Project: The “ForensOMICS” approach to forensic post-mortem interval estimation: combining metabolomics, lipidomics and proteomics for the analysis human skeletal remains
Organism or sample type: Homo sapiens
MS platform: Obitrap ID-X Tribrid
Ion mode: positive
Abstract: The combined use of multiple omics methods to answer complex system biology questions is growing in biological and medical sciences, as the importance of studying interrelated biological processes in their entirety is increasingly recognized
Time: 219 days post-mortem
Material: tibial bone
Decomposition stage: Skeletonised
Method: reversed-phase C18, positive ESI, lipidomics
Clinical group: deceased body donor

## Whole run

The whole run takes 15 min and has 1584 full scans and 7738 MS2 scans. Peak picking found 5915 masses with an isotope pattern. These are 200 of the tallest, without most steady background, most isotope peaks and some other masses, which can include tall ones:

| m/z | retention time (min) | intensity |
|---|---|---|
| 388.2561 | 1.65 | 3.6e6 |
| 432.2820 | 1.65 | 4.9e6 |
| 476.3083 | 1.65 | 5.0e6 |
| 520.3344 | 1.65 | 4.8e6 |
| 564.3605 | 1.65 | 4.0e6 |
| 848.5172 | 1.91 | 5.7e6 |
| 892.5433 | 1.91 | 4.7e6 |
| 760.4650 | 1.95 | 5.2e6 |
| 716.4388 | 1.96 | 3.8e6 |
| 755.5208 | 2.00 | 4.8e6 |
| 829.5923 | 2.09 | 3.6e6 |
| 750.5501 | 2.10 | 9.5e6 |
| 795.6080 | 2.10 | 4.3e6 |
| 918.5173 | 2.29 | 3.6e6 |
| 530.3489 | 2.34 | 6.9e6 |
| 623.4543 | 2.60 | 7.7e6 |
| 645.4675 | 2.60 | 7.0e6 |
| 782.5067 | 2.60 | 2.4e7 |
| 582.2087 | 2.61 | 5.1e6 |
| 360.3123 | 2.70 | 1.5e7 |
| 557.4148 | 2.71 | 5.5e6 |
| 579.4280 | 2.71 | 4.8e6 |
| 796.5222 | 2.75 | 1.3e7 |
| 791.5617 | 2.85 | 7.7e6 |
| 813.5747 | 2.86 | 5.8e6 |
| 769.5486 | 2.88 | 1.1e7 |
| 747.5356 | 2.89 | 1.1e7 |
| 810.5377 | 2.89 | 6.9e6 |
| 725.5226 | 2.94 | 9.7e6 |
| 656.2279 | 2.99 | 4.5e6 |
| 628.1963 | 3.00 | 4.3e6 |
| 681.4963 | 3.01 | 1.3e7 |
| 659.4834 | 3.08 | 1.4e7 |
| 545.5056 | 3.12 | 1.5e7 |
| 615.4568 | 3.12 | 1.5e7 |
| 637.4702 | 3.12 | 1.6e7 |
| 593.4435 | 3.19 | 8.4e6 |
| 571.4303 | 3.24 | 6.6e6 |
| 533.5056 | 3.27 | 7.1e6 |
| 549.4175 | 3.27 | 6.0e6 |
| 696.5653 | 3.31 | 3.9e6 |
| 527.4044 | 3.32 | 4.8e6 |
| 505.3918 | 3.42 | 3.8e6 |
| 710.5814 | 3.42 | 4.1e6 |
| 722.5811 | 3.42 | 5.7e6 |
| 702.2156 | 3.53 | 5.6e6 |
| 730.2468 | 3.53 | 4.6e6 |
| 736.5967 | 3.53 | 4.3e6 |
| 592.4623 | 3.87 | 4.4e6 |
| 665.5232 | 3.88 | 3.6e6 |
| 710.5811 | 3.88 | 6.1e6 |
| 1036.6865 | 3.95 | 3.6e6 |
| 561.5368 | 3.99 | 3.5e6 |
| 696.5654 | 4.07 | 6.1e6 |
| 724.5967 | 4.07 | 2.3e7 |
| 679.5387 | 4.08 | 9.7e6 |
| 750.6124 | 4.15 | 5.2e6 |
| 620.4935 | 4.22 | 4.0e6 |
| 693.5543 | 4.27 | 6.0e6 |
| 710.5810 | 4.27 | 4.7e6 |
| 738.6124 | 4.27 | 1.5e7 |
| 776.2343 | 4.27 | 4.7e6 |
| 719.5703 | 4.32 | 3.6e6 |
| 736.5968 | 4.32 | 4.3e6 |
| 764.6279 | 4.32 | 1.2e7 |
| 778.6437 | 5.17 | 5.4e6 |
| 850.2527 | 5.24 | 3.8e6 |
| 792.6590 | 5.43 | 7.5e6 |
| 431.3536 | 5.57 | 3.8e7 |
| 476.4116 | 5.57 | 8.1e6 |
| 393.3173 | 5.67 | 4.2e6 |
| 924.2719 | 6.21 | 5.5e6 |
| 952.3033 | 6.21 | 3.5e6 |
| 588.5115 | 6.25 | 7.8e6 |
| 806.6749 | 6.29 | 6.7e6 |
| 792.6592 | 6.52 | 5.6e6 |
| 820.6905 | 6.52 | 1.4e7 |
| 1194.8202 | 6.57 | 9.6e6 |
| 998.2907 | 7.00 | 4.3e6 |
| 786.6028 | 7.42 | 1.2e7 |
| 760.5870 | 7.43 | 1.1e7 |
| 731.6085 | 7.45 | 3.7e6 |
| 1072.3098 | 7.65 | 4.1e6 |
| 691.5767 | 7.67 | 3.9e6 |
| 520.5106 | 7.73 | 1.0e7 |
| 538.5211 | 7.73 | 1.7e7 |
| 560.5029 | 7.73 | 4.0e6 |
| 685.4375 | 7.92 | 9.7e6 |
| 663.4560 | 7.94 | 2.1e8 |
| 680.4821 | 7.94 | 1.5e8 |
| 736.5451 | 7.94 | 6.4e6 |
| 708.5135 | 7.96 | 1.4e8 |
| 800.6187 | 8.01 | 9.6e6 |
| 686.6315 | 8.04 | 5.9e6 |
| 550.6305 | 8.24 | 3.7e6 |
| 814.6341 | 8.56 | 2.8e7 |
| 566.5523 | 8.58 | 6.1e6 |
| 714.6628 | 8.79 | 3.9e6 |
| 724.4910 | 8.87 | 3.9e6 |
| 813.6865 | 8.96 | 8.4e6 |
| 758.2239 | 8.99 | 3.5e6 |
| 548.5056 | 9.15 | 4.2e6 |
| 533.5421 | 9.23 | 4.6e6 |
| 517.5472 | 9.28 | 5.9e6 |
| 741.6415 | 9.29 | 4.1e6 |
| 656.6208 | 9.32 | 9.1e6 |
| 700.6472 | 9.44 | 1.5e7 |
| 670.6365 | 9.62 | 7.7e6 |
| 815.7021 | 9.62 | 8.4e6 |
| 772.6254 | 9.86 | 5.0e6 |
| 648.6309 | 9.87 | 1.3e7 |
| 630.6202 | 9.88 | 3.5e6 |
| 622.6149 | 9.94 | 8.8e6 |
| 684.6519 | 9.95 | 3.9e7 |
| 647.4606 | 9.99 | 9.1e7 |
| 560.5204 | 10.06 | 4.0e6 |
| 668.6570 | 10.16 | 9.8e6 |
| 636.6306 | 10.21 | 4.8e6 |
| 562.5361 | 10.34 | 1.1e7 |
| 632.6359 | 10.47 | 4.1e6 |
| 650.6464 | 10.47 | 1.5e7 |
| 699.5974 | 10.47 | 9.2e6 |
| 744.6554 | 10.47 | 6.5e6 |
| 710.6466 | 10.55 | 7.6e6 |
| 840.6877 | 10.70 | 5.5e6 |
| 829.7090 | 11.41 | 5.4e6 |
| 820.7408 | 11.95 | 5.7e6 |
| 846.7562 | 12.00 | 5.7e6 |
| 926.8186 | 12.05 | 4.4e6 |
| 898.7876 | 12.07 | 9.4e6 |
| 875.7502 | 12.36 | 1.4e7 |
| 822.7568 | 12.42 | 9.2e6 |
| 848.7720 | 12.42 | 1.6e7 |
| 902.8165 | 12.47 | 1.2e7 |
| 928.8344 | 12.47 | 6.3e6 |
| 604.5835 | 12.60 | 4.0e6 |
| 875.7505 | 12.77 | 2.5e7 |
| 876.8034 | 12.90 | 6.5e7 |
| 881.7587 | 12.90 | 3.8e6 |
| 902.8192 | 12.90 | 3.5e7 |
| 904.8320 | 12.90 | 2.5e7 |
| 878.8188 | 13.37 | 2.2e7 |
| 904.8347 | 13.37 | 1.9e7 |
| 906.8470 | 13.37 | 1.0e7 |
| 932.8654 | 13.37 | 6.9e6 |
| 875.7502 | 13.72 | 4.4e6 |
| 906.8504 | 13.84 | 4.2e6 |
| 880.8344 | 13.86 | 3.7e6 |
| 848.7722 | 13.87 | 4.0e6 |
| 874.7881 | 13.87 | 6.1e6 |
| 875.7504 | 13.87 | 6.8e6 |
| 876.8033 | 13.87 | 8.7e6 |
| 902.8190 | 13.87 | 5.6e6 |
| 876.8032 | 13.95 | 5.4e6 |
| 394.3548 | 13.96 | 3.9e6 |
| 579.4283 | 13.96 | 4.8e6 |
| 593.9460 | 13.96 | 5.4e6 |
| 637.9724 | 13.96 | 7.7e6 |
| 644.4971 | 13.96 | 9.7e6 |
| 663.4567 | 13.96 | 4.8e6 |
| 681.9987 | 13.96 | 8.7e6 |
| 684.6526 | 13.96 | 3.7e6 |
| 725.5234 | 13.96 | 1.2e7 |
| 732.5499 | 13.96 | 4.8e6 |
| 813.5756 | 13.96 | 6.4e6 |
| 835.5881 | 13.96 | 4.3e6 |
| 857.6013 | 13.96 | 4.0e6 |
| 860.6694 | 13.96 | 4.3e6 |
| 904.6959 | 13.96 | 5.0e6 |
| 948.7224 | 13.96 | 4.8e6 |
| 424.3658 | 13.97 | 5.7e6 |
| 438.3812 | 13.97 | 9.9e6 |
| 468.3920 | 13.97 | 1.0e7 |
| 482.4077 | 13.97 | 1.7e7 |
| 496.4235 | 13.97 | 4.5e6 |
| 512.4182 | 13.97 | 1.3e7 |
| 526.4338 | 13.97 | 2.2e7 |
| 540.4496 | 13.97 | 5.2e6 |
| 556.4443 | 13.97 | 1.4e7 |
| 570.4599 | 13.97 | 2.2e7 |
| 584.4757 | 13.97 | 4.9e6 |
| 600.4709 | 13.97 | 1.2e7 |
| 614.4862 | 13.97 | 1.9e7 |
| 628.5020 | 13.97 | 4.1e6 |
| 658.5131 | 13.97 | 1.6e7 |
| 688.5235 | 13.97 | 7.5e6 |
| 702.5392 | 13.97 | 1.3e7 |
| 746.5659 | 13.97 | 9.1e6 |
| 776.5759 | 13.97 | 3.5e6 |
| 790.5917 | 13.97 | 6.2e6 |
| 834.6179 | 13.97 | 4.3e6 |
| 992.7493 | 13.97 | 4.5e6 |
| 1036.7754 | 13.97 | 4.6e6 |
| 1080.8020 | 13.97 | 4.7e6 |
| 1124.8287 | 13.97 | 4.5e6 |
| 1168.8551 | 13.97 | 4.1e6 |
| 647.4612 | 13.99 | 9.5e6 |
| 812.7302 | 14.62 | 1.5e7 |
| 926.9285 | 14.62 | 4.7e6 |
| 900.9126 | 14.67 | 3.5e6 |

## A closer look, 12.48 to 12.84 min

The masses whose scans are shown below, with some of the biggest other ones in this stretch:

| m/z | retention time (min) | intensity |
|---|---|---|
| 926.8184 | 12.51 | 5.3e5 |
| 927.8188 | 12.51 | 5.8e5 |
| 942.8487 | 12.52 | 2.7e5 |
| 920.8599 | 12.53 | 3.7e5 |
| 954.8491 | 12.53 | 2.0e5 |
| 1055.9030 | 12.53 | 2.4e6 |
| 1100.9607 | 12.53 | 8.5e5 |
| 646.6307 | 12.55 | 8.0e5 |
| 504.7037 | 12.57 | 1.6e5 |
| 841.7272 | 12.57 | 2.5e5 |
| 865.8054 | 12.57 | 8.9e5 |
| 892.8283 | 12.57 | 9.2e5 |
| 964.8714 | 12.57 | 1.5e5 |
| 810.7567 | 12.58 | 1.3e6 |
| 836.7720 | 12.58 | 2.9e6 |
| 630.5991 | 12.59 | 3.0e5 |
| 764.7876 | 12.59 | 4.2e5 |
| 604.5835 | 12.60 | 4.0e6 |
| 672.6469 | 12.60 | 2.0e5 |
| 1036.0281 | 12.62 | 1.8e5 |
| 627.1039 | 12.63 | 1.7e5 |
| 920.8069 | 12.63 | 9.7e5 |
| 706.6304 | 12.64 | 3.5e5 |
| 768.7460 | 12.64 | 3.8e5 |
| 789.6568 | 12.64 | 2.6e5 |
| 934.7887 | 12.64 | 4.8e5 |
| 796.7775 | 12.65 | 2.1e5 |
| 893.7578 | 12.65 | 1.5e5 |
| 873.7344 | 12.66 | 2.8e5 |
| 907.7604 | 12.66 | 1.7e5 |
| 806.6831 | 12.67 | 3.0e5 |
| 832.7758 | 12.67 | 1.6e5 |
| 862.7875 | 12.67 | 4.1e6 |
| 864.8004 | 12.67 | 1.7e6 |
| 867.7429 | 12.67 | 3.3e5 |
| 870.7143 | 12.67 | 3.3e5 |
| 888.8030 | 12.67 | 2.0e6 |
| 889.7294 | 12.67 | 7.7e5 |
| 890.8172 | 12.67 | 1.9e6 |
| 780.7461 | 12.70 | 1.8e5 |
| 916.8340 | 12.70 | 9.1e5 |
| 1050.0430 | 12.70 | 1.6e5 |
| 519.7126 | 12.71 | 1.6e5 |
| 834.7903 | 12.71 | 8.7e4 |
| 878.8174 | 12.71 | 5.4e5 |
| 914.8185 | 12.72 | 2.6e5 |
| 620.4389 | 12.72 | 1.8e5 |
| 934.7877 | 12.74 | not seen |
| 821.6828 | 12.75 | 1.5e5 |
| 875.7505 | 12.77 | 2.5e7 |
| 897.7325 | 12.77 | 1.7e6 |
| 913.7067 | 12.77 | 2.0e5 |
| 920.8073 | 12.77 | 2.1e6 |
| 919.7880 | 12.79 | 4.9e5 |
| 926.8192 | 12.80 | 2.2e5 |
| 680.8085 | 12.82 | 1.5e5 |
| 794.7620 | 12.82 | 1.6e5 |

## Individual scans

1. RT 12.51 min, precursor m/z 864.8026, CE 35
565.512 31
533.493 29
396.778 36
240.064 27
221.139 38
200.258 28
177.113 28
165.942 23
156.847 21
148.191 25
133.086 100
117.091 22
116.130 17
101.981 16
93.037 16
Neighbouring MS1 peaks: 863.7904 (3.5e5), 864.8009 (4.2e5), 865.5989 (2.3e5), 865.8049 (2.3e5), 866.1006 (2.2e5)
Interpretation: Best ion formula, uncertain: C54H106NO6+.

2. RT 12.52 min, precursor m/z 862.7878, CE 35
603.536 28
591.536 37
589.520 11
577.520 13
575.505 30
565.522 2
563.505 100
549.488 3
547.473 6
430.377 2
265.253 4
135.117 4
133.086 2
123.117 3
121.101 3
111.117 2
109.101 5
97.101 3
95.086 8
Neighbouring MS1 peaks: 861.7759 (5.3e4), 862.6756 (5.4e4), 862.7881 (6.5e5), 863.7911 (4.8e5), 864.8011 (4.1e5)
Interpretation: triacylglycerol; TG 51:2; C54H100O6; [M+NH4]+.
Annotated peaks:
- 95.086 C7H11+
- 109.101 C8H13+
- 547.473 C35H63O4+
- 563.505 C36H67O4+
- 575.505 C37H67O4+
- 577.520 C37H69O4+
- 589.520 C38H69O4+
- 591.536 C38H71O4+
- 603.536 C39H71O4+

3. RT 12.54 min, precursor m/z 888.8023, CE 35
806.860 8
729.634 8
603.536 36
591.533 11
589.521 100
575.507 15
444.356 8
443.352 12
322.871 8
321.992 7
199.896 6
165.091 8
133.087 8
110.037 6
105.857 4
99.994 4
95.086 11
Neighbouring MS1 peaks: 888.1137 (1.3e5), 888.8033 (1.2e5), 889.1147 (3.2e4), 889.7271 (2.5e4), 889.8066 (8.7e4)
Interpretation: Lipid: TG 53:3 (C56H102O6, [M+NH4]+). Sum composition; the individual chains are not resolved.
Annotated peaks:
- 95.086 C7H11+
- 165.091 C10H13O2+
- 443.352 C29H47O3+
- 589.521 C38H69O4+
- 591.533 C38H71O4+
- 603.536 C39H71O4+

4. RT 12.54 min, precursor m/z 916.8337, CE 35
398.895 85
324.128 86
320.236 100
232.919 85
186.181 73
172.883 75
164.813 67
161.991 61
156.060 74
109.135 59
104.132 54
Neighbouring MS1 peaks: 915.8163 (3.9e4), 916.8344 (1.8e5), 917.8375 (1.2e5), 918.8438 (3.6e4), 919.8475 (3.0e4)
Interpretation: Best ion formula, uncertain: C58H110NO6+. Some main peaks are unassigned, so the spectrum may be mixed.

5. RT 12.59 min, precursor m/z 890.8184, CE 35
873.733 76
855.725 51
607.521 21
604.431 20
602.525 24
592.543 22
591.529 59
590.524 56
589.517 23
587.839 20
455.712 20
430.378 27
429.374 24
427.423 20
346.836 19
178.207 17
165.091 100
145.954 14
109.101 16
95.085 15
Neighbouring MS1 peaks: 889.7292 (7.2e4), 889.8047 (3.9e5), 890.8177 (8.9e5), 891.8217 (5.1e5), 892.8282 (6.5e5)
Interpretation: Best ion formula, uncertain: C56H108NO6+.

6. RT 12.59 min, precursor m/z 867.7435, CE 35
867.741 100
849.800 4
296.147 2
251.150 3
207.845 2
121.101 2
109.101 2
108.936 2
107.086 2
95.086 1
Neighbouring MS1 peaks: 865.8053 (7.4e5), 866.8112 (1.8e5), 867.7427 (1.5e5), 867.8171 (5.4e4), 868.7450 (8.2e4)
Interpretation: Comes out with scan 2, and together they fit one molecule, C54H100O6, as [M+NH4]+ there and [M+Na]+ here. That would make the ion C54H100NaO6+.

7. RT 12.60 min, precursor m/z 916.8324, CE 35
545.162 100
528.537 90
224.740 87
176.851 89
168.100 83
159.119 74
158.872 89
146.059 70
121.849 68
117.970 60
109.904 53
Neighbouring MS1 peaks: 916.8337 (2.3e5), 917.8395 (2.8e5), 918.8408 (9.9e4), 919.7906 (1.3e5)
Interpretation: The ion is C58H110NO6+. A better scan would help confirm this. Some main peaks are unassigned, so the spectrum may be mixed.

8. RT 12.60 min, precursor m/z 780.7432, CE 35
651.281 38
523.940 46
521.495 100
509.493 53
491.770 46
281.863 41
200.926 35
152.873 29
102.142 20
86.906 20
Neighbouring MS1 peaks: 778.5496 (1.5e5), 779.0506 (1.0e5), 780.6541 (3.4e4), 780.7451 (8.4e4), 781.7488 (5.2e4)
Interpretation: Best ion formula, uncertain: C49H98NO5+. A better scan would help confirm this. Some main peaks are unassigned, so the spectrum may be mixed.

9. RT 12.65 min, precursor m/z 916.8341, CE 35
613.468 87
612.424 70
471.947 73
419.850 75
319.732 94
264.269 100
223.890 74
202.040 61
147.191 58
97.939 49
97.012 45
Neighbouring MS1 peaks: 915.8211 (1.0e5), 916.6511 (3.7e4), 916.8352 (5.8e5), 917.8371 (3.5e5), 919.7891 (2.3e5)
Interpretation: The ion is C58H110NO6+. Some main peaks are unassigned, so the spectrum may be mixed.

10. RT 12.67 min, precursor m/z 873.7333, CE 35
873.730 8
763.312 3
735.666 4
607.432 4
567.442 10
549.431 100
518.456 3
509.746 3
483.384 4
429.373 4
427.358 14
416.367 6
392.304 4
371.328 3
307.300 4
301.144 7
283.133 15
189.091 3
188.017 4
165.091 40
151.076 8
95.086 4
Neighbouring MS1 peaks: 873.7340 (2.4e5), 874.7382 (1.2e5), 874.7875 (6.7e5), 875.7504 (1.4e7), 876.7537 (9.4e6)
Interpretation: Best ion formula, uncertain: C58H97O5+. A better scan would help confirm this. Confidence 0.70.
Annotated peaks:
- 151.076 C9H11O2+
- 165.091 C10H13O2+
- 283.133 C18H19O3+
- 301.144 C18H21O4+
- 307.300 C21H39O+
- 427.358 C29H47O2+
- 549.431 C37H57O3+
- 567.442 C37H59O4+
- 873.730 C58H97O5+ (precursor)

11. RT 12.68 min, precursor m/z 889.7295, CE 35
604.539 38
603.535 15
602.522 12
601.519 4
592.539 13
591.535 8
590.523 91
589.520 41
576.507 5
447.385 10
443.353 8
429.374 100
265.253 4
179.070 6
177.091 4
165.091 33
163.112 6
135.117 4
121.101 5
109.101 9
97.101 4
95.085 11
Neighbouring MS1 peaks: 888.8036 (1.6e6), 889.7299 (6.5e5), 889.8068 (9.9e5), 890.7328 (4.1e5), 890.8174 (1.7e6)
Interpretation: Small ions: 163.112 C11H15O+, 121.101 C9H13+, 109.101 C8H13+, 95.085 C7H11+. The spectrum may be mixed.

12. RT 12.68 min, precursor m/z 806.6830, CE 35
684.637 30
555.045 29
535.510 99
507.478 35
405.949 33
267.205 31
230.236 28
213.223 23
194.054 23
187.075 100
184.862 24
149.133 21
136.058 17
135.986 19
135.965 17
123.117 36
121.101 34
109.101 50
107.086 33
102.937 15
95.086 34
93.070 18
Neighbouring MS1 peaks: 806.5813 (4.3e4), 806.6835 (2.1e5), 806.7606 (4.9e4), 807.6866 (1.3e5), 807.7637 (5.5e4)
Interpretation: Best ion formula, uncertain: C56H88NO2+. This ion alone may not settle the call. Confidence 0.72.
Annotated peaks:
- 93.070 C7H9+
- 95.086 C7H11+
- 107.086 C8H11+
- 109.101 C8H13+
- 121.101 C9H13+
- 123.117 C9H15+
- 149.133 C11H17+
- 187.075 C12H11O2+
- 535.510 C38H65N+•

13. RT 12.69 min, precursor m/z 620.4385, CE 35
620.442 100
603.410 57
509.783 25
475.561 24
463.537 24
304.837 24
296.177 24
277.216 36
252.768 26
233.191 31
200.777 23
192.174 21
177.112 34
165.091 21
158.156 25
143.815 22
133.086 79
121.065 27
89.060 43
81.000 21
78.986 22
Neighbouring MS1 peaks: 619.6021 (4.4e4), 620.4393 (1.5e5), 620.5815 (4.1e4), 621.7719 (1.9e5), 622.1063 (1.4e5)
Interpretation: Best ion formula, uncertain: C32H62NO10+. Confidence 0.68.
Annotated peaks:
- 89.060 C4H9O2+
- 121.065 C8H9O+
- 165.091 C10H13O2+
- 177.112 C8H17O4+
- 192.174 C13H22N+
- 233.191 C16H25O+
- 277.216 C18H29O2+
- 296.177 C20H24O2+•
- 603.410 C32H59O10+ (loss of NH3)
- 620.442 C32H62NO10+ (precursor)

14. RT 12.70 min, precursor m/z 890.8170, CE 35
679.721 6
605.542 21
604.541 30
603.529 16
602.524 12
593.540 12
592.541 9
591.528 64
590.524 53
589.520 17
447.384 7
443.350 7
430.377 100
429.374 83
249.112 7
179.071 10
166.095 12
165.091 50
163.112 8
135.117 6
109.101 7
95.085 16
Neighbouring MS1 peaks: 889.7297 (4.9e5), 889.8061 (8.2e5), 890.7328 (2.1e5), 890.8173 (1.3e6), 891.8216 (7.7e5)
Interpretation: Best ion formula, uncertain: C56H108NO6+.

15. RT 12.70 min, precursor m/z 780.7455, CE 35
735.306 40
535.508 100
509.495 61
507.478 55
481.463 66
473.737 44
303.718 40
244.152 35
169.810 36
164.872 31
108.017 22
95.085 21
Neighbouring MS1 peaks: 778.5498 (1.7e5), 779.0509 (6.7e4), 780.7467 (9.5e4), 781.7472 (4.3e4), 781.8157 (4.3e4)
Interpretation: Best ion formula, uncertain: C49H98NO5+.
Annotated peaks:
- 95.085 C7H11+
- 481.463 C31H61O3+
- 507.478 C33H63O3+
- 509.495 C33H65O3+
- 535.508 C35H67O3+

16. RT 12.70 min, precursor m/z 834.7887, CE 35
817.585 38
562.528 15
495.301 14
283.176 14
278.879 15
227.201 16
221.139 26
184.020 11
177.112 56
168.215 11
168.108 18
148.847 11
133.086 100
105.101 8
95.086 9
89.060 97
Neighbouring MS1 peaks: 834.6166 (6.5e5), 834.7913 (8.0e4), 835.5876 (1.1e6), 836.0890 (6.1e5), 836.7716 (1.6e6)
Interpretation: Small ions: 95.086 C7H11+, 89.060 C4H9O2+. Often a marker: 89.060 (polyethylene glycol unit); isomers are possible. The spectrum may be mixed.

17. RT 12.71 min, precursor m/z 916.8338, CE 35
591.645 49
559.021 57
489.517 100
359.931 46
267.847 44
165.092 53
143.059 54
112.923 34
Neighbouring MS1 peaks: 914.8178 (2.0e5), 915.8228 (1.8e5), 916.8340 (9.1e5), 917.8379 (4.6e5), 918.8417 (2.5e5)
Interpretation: Best ion formula, uncertain: C58H110NO6+. Some main peaks are unassigned, so the spectrum may be mixed.

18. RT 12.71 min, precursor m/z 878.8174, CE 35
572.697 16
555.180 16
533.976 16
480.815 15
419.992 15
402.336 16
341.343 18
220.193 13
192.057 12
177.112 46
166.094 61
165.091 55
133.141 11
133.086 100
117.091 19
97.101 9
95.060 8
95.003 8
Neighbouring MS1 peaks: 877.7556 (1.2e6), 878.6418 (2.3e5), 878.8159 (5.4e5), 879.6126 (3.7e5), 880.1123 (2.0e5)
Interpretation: Best ion formula, uncertain: C55H108NO6+.
Annotated peaks:
- 97.101 C7H13+
- 117.091 C6H13O2+
- 165.091 C10H13O2+
- 341.343 C22H45O2+
- 402.336 C26H44NO2+

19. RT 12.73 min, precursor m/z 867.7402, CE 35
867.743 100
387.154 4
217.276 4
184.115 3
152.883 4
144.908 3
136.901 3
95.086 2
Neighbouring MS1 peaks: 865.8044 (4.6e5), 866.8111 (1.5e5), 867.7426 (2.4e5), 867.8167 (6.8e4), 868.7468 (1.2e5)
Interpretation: This mass peaks at the same time as that of scan 2, and the two masses fit one molecule, C54H100O6, as [M+NH4]+ there and [M+Na]+ here. That would make the ion C54H100NaO6+.

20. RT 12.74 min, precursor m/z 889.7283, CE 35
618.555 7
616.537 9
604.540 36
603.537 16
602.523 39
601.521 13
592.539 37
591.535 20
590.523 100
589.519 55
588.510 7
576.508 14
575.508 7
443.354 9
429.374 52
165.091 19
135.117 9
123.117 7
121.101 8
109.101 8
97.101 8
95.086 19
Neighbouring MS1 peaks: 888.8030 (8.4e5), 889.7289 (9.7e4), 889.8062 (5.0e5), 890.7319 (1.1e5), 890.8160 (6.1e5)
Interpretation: Small ions: 135.117 C10H15+, 123.117 C9H15+, 121.101 C9H13+, 109.101 C8H13+, 97.101 C7H13+, 95.086 C7H11+. The spectrum may be mixed.

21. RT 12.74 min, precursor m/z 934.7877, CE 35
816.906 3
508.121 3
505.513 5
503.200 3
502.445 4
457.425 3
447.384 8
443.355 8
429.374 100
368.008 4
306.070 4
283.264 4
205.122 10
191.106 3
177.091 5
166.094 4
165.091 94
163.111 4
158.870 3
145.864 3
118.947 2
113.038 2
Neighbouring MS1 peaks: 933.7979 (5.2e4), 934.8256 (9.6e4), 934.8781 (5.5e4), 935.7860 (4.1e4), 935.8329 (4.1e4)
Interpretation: Tentatively Cc1c(C)c2c(c(C)c1O)CC(CC(=O)OC1Cc3c(C)c(O)c(C)c(C)c3OC1(C)CCCC(C)CCCC(C)CCCC(C)C)C(C)(CCCC(C)CCCC(C)CCCC(C)C)O2 or a related isomer (C60H100O6, [M+NH4]+). Confidence 0.51.
Possible structures for C60H100O6 [M+NH4]+ (probability):
- Cc1c(C)c2c(c(C)c1O)CC(CC(=O)OC1Cc3c(C)c(O)c(C)c(C)c3OC1(C)CCCC(C)CCCC(C)CCCC(C)C)C(C)(CCCC(C)CCCC(C)CCCC(C)C)O2 (0.45)
- other (0.55)
Annotated peaks:
- 163.111 C11H15O+
- 165.091 C10H13O2+
- 177.091 C11H13O2+
- 205.122 C13H17O2+
- 283.264 C18H35O2+
- 429.374 C29H49O2+
- 447.384 C29H51O3+

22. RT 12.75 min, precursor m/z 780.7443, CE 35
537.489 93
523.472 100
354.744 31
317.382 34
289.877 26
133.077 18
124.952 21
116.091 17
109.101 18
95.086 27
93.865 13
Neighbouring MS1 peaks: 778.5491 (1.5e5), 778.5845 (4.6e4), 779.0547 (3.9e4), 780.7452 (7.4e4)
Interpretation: Best ion formula, uncertain: C49H98NO5+.
Annotated peaks:
- 95.086 C7H11+
- 109.101 C8H13+
- 523.472 C33H63O4+
- 537.489 C34H65O4+

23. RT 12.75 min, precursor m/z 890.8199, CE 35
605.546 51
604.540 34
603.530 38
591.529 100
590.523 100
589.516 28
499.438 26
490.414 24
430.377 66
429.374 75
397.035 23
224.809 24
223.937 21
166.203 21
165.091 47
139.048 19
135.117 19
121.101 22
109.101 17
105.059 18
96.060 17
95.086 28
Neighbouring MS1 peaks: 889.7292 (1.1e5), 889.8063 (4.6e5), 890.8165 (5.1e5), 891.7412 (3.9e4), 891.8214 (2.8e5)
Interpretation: Best ion formula, uncertain: C56H108NO6+.

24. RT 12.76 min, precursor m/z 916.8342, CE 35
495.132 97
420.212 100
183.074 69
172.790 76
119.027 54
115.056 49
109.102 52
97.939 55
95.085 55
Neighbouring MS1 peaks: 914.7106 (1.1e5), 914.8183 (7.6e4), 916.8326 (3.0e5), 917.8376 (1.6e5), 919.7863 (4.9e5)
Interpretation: Best ion formula, uncertain: C58H110NO6+.

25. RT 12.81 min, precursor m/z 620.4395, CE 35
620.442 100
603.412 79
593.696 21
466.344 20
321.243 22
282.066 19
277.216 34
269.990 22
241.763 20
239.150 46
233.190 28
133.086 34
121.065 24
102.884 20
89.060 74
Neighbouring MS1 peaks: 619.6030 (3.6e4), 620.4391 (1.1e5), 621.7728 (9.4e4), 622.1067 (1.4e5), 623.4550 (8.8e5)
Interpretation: C32H62NO10+; most likely C32H58O10 as [M+NH4]+. No structure assigned. Confidence 0.90.
Possible structures for C32H58O10 [M+NH4]+ (probability):
- Igepal CA, CC(C)(C)CC(C)(C)c1ccc(OCCOCCOCCOCCOCCOCCOCCOCCOCCO)cc1 (0.28)
- CCCCCCCCc1ccc(OCCOCCOCCOCCOCCOCCOCCOCCOCCO)cc1 (0.17)
- CCCCCCCCc1ccccc1OCCOCCOCCOCCOCCOCCOCCOCCOCCO (0.03)
- other (0.52)
Annotated peaks:
- 89.060 C4H9O2+
- 121.065 C8H9O+
- 233.190 C16H25O+
- 239.150 C10H23O6+
- 277.216 C18H29O2+
- 321.243 C20H33O3+
- 603.412 C32H59O10+ (loss of NH3)
- 620.442 C32H62NO10+ (precursor)

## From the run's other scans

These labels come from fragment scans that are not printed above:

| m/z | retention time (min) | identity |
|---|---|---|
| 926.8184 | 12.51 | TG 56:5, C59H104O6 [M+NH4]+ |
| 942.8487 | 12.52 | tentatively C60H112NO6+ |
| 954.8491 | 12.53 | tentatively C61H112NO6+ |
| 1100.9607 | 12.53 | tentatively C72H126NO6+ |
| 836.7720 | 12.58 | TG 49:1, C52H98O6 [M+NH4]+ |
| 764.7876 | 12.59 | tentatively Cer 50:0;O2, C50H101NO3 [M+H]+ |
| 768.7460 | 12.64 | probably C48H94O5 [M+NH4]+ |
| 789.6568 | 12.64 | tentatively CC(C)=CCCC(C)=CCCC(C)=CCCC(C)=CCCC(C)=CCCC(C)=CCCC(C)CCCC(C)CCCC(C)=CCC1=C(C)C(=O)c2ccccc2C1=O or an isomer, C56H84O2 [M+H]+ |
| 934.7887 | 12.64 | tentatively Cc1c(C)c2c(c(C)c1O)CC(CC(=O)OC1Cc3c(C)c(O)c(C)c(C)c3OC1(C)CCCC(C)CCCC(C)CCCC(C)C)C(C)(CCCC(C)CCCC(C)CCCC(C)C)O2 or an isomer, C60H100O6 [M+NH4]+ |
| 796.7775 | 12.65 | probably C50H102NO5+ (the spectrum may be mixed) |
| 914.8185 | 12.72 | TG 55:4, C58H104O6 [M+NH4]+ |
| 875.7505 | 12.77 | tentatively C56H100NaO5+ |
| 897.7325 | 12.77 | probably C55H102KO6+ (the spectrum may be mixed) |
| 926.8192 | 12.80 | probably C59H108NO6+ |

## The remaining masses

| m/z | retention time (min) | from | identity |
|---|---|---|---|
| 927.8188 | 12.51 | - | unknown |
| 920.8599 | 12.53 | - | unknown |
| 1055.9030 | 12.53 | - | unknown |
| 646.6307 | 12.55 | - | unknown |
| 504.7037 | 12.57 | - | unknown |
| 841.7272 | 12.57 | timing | probably [M+Na]+ of the molecule that gives 836.7720 (TG 49:1) |
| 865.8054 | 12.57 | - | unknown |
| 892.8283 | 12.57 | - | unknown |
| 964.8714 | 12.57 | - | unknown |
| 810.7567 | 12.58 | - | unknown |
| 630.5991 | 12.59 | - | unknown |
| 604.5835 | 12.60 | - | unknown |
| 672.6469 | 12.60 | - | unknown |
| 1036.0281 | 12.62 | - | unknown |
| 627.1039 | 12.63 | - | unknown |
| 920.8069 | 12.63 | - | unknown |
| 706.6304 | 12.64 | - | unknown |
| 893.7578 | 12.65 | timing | probably [M+Na]+ of the molecule that gives 888.8030 (TG 53:3) |
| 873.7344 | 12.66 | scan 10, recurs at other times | tentatively C58H97O5+ (perhaps background, or a peak's tail) |
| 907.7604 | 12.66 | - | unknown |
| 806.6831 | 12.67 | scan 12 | tentatively C56H88NO2+ |
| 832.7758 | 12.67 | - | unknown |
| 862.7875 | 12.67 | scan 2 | TG 51:2, C54H100O6 [M+NH4]+ |
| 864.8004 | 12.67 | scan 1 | tentatively C54H106NO6+ |
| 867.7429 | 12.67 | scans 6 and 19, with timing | probably [M+Na]+ of the molecule that gives 862.7875 (TG 51:2) |
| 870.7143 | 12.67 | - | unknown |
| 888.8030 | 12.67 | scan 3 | TG 53:3, C56H102O6 [M+NH4]+ |
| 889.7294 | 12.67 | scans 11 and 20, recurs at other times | unknown (perhaps background, or a peak's tail) |
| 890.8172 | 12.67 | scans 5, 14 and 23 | tentatively C56H108NO6+ |
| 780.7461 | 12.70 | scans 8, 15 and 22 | tentatively C49H98NO5+ (the spectrum may be mixed) |
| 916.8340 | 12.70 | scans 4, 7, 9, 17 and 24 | tentatively C58H110NO6+ (the spectrum may be mixed) |
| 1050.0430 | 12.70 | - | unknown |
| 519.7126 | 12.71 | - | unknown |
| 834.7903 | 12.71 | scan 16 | unknown |
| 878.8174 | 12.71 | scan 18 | tentatively C55H108NO6+ |
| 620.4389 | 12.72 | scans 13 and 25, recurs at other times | probably C32H58O10 [M+NH4]+ (perhaps background, or a peak's tail) |
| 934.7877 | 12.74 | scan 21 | tentatively Cc1c(C)c2c(c(C)c1O)CC(CC(=O)OC1Cc3c(C)c(O)c(C)c(C)c3OC1(C)CCCC(C)CCCC(C)CCCC(C)C)C(C)(CCCC(C)CCCC(C)CCCC(C)C)O2 or an isomer, C60H100O6 [M+NH4]+ (not in the survey scan, so doubtful) |
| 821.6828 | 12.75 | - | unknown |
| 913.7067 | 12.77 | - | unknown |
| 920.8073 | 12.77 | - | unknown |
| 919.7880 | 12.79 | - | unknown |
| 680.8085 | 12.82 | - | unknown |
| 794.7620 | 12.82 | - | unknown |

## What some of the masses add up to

- At 12.58 min, 2 masses probably come from one molecule, TG 49:1 (C52H98O6): 836.7720 [M+NH4]+ and 841.7272 [M+Na]+.
- At 12.67 min, 2 masses probably come from one molecule, TG 51:2 (C54H100O6): 862.7875 [M+NH4]+ and 867.7429 [M+Na]+.
- At 12.67 min, 2 masses probably come from one molecule, TG 53:3 (C56H102O6): 888.8030 [M+NH4]+ and 893.7578 [M+Na]+.